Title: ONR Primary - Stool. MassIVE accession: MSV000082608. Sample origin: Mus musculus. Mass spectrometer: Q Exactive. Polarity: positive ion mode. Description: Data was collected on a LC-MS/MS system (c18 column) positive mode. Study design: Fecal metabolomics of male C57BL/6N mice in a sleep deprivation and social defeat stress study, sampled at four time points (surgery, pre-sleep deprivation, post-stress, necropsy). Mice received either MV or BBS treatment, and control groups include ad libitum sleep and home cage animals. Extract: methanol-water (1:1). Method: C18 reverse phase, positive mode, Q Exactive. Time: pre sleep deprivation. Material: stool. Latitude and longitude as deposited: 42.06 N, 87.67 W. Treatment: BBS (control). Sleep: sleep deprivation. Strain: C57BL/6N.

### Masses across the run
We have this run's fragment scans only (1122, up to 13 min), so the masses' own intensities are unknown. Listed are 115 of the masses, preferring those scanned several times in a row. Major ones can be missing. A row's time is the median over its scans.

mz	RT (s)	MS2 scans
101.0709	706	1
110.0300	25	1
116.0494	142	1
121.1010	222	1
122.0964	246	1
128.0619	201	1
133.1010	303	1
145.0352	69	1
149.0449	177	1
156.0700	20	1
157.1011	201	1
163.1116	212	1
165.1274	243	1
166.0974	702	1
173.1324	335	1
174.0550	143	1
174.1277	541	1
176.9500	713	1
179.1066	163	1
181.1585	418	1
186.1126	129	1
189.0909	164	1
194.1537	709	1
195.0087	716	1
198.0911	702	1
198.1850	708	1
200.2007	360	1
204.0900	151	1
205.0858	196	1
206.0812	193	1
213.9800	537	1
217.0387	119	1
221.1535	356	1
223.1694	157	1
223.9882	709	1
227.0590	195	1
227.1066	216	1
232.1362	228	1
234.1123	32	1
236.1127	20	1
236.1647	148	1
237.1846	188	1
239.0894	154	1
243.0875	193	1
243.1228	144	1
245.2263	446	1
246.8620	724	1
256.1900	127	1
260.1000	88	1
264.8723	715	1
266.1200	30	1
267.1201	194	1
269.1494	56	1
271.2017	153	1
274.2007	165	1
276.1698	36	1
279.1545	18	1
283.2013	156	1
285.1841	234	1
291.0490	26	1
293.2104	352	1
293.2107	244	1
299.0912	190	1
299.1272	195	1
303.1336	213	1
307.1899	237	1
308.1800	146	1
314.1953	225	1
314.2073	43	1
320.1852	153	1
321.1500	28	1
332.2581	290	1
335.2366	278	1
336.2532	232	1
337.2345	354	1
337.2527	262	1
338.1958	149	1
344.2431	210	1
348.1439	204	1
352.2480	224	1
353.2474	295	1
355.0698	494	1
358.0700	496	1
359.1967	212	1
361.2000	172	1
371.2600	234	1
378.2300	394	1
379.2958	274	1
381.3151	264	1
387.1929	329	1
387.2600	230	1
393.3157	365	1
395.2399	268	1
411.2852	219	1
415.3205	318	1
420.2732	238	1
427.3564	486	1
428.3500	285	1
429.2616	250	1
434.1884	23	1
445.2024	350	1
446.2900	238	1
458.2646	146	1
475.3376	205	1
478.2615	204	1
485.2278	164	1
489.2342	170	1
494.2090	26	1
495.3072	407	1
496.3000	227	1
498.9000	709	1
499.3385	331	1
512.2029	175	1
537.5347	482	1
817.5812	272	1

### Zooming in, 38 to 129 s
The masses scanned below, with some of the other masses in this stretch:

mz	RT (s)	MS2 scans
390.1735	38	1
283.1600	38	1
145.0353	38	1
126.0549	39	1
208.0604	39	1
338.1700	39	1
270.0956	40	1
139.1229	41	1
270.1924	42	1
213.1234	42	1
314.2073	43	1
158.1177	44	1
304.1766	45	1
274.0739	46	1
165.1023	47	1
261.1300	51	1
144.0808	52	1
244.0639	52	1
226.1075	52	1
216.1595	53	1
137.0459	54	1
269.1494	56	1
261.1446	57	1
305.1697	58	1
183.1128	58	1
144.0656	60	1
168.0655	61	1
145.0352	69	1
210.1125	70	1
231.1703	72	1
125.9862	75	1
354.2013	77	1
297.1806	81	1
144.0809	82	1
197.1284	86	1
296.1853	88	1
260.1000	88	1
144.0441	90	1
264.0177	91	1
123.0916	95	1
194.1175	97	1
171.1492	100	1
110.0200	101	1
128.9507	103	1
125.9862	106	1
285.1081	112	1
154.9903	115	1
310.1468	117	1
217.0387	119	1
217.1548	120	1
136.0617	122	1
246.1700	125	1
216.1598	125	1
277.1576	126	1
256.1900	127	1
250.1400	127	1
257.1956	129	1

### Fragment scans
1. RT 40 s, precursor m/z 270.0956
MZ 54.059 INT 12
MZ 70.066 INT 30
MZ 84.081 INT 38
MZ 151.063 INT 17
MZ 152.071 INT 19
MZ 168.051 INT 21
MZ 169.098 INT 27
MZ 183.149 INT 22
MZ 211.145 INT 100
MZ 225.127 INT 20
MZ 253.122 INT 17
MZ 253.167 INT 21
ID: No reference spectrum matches. No formula scored well. Small ions: 152.071 C8H10NO2+, 84.081 C5H10N+, 70.066 C4H8N+. Commonly read as 84.081 (lysine or pipecolate immonium), 70.066 (proline immonium), though other structures fit.

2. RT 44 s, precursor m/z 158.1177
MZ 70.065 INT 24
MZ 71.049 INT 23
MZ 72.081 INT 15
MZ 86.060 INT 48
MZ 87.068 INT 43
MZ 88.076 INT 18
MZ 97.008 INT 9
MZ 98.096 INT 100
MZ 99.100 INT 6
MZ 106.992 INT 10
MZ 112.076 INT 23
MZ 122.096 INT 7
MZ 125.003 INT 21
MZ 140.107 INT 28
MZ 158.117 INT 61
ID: Likely formula C8H15NO2 ([M+H]+, ion C8H16NO2+).
Peaks: m/z 158.117 precursor; m/z 140.107 C8H14NO+ loss of H2O; m/z 122.096 C8H12N+ loss of 2 H2O; m/z 112.076 C6H10NO+ loss of C2H6O; m/z 98.096 C6H12N+ loss of C2H4O2; m/z 88.076 C4H10NO+ loss of C4H6O; m/z 86.060 C4H8NO+ loss of C4H8O; m/z 72.081 C4H10N+ loss of C4H6O2; m/z 71.049 C4H7O+ loss of C4H9NO; m/z 70.065 C4H8N+ loss of C4H8O2

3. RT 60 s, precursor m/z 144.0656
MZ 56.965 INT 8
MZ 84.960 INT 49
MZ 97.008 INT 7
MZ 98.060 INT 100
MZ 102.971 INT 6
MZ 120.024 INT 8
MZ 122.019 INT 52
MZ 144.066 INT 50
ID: Ion formula C6H10NO3+; adduct and structure open. This ion alone may not settle the call.

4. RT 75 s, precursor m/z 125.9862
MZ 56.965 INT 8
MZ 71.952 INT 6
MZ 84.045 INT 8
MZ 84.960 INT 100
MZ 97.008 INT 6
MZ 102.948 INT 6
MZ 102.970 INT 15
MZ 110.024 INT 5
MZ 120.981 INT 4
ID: Probably not a sample metabolite as such: calcium adduct ion, CaC3H4NO2+.

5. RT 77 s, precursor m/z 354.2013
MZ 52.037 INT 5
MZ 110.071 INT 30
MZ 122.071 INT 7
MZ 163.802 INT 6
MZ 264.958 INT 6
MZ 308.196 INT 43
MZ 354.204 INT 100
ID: Ion formula probably C17H28N3O5+.
Peaks: m/z 354.204 precursor; m/z 308.196 C16H26N3O3+ loss of CH2O2; m/z 122.071 C6H8N3+; m/z 110.071 C5H8N3+

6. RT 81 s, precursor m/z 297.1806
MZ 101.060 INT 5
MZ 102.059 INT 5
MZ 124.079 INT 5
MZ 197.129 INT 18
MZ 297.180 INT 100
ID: Likely formula C15H24N2O4 ([M+H]+, ion C15H25N2O4+). This scan alone may not settle the call.
Peaks: m/z 297.180 precursor; m/z 197.129 C10H17N2O2+; m/z 101.060 C5H9O2+

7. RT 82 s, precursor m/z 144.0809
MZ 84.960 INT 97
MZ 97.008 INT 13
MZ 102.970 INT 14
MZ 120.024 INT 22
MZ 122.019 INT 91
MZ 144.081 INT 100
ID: Ion formula probably C10H10N+. The call may need more than this one scan. Some main peaks are unassigned, so the spectrum may be mixed.

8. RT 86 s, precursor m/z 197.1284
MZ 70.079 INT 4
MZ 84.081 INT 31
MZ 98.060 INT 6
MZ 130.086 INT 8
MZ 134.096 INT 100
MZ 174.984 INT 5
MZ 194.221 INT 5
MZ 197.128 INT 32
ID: Likely alpha-Amino-1H-pyrrole-1-hexanoic acid, NC(CCCCn1cccc1)C(=O)O (C10H16N2O2, [M+H]+).
Peaks: m/z 197.128 precursor; m/z 134.096 C9H12N+ loss of CH5NO2; m/z 130.086 C6H12NO2+ from *CCCCC(N)C(=O)O; m/z 98.060 C5H8NO+ loss of C5H9NO; m/z 84.081 C5H10N+
Possible structures for C10H16N2O2 [M+H]+ (probability): 0.72 alpha-Amino-1H-pyrrole-1-hexanoic acid, NC(CCCCn1cccc1)C(=O)O; 0.28 none of these

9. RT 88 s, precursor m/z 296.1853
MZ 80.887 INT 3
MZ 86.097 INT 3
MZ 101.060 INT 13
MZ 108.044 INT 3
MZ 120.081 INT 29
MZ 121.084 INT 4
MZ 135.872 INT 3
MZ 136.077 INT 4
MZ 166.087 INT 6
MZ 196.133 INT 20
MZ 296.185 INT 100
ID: Ion formula probably C16H26NO4+. This scan alone may not settle the call.
Peaks: m/z 296.185 precursor; m/z 196.133 C11H18NO2+; m/z 166.087 C9H12NO2+; m/z 120.081 C8H10N+; m/z 108.044 C6H6NO+; m/z 101.060 C5H9O2+; m/z 86.097 C5H12N+

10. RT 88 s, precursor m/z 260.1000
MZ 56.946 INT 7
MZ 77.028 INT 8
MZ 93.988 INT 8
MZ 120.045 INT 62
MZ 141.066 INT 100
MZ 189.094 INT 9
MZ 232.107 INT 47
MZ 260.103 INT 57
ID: Ion formula probably C13H14N3O3+.
Peaks: m/z 260.103 precursor; m/z 232.107 C12H14N3O2+ loss of CO; m/z 141.066 C6H9N2O2+; m/z 120.045 C7H6NO+

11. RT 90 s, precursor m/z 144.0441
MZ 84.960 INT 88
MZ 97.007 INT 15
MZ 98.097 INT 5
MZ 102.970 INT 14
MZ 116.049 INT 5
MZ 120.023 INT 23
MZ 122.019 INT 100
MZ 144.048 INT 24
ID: Ion formula probably C9H6NO+. This scan alone may not settle the call. Some main peaks are unassigned, so the spectrum may be mixed.

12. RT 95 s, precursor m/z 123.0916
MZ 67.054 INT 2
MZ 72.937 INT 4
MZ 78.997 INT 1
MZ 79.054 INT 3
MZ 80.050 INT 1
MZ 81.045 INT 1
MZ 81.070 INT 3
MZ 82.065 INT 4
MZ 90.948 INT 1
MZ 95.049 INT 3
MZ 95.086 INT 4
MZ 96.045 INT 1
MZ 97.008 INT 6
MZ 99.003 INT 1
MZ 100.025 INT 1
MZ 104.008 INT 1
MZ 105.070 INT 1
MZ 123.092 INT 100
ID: Ion formula probably C7H11N2+.

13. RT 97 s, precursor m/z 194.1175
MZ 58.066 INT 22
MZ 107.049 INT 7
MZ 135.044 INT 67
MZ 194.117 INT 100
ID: [M]+ of C11H16NO2; a weak lead is (4-carboxyphenyl)methyl-trimethylazanium, C[N+](C)(C)Cc1ccc(C(=O)O)cc1 or something close to it.
Peaks: m/z 194.117 precursor; m/z 135.044 C8H7O2+ loss of C3H9N; m/z 107.049 C7H7O+ loss of C4H9NO; m/z 58.066 C3H8N+
Possible structures for C11H16NO2 [M]+ (probability): 0.50 (4-carboxyphenyl)methyl-trimethylazanium, C[N+](C)(C)Cc1ccc(C(=O)O)cc1; 0.06 (3-carboxyphenyl)methyl-trimethylazanium, C[N+](C)(C)Cc1cccc(C(=O)O)c1; 0.44 none of these

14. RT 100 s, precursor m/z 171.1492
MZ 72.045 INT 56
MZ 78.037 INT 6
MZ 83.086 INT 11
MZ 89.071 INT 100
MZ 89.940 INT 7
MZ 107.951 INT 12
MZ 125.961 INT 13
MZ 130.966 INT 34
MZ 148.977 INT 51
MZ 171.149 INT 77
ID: Tentatively 3-Cyclohexyl-1,1-dimethylurea, CN(C)C(=O)NC1CCCCC1 (C9H18N2O, [M+H]+).
Peaks: m/z 171.149 precursor; m/z 89.071 C3H9N2O+ loss of C6H10; m/z 83.086 C6H11+ loss of C3H8N2O; m/z 72.045 C3H6NO+ loss of C6H13N
Possible structures for C9H18N2O [M+H]+ (probability): 0.59 3-Cyclohexyl-1,1-dimethylurea, CN(C)C(=O)NC1CCCCC1; 0.41 none of these

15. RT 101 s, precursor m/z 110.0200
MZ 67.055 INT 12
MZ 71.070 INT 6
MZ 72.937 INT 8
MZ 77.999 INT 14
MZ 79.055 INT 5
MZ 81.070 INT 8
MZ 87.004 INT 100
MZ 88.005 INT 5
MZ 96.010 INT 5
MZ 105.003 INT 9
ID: Reads as inorganic or metal-containing ion. This scan alone may not settle the call.

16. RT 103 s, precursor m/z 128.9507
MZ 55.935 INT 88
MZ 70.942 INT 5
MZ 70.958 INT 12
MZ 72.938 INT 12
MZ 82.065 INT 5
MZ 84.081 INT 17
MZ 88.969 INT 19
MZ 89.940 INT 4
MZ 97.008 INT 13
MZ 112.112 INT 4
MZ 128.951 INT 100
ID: Reads as inorganic or metal-containing ion.

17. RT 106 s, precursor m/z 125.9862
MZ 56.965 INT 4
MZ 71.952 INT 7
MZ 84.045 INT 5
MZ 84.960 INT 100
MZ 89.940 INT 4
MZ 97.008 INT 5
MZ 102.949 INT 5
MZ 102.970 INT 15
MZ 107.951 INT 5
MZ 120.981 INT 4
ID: Probably not a sample metabolite as such: calcium adduct ion, CaC3H4NO2+.

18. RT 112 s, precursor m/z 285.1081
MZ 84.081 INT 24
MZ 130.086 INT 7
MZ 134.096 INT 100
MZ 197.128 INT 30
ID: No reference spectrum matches. Formula candidates: C12H17N2O6+ 0.81. If right, neutral C12H16N2O6, [M+H]+. Assuming C12H17N2O6+: peaks explained: 197.128 C10H17N2O2+, 134.096 C9H12N+, 130.086 C6H12NO2+, 84.081 C5H10N+.

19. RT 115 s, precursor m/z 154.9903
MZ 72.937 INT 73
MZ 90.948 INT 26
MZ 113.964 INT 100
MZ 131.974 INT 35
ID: Reads as inorganic or metal-containing ion.

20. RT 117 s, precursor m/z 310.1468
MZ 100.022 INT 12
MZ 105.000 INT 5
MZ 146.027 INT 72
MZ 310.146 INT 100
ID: Ion formula probably C16H24NO3S+. This scan alone may not settle the call.
Peaks: m/z 310.146 precursor; m/z 146.027 C5H8NO2S+; m/z 105.000 C3H5O2S+; m/z 100.022 C4H6NS+

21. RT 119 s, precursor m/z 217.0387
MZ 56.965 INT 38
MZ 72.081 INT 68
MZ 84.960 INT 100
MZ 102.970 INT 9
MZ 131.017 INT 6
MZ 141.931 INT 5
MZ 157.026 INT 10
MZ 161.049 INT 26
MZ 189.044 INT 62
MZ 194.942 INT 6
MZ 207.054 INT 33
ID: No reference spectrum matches. No formula scored well. Losses from the precursor: CO to 189.044.

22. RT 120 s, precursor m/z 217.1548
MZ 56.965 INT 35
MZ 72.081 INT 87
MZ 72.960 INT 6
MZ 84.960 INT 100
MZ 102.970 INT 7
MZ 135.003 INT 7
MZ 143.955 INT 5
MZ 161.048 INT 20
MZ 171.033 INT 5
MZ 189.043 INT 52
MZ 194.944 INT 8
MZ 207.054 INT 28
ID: Ion formula C10H21N2O3+; adduct and structure open. This scan alone may not settle the call. Some main peaks are unassigned, so the spectrum may be mixed.

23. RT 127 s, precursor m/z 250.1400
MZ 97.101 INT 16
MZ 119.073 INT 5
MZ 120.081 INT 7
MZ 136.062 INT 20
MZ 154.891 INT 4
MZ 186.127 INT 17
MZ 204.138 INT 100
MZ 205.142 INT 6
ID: Ion formula probably C12H21NNaO3+. This ion alone may not settle the call.

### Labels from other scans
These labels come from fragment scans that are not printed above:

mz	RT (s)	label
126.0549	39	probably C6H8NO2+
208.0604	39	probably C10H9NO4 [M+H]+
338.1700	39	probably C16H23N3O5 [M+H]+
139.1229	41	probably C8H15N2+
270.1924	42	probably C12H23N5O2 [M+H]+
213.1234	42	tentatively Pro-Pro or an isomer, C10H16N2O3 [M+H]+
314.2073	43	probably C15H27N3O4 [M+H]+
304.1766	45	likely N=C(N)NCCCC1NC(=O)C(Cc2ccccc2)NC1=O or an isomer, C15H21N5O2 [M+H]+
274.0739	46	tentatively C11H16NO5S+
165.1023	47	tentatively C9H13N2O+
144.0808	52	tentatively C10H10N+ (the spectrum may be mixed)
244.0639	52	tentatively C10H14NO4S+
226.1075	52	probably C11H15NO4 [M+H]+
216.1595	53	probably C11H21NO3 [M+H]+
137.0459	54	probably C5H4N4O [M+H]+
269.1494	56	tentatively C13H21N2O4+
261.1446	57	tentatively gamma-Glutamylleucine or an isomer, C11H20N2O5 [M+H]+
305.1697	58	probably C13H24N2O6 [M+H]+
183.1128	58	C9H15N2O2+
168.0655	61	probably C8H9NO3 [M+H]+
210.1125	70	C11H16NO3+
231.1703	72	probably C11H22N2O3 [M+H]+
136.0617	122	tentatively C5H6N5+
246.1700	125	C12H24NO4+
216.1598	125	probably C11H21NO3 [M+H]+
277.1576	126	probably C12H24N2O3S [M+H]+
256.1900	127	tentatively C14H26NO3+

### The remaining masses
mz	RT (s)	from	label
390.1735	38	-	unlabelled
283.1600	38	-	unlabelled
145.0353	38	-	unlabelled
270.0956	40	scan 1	unlabelled
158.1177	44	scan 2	probably C8H15NO2 [M+H]+
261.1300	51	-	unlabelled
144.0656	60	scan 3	probably C6H10NO3+
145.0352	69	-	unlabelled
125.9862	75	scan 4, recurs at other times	probably a calcium adduct ion (perhaps background, or a peak's tail)
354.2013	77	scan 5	tentatively C17H28N3O5+
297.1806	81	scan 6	probably C15H24N2O4 [M+H]+
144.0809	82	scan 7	tentatively C10H10N+ (the spectrum may be mixed)
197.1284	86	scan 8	likely alpha-Amino-1H-pyrrole-1-hexanoic acid, C10H16N2O2 [M+H]+
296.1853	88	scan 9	tentatively C16H26NO4+
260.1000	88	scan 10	tentatively C13H14N3O3+
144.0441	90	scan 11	tentatively C9H6NO+ (the spectrum may be mixed)
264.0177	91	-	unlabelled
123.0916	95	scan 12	tentatively C7H11N2+
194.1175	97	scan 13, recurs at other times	tentatively (4-carboxyphenyl)methyl-trimethylazanium or an isomer, C11H16NO2 [M]+, usually a lab contaminant (perhaps background, or a peak's tail)
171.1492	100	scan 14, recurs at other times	tentatively 3-Cyclohexyl-1,1-dimethylurea, C9H18N2O [M+H]+ (perhaps background, or a peak's tail)
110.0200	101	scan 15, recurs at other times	probably an inorganic or metal-containing ion (perhaps background, or a peak's tail)
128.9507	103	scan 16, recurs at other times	probably an inorganic or metal-containing ion (perhaps background, or a peak's tail)
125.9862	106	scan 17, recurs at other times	probably a calcium adduct ion (perhaps background, or a peak's tail)
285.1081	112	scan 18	unlabelled
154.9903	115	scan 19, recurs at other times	probably an inorganic or metal-containing ion (perhaps background, or a peak's tail)
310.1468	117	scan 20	tentatively C16H24NO3S+
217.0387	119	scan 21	unlabelled
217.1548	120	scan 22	probably C10H21N2O3+ (the spectrum may be mixed)
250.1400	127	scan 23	tentatively C12H21NNaO3+
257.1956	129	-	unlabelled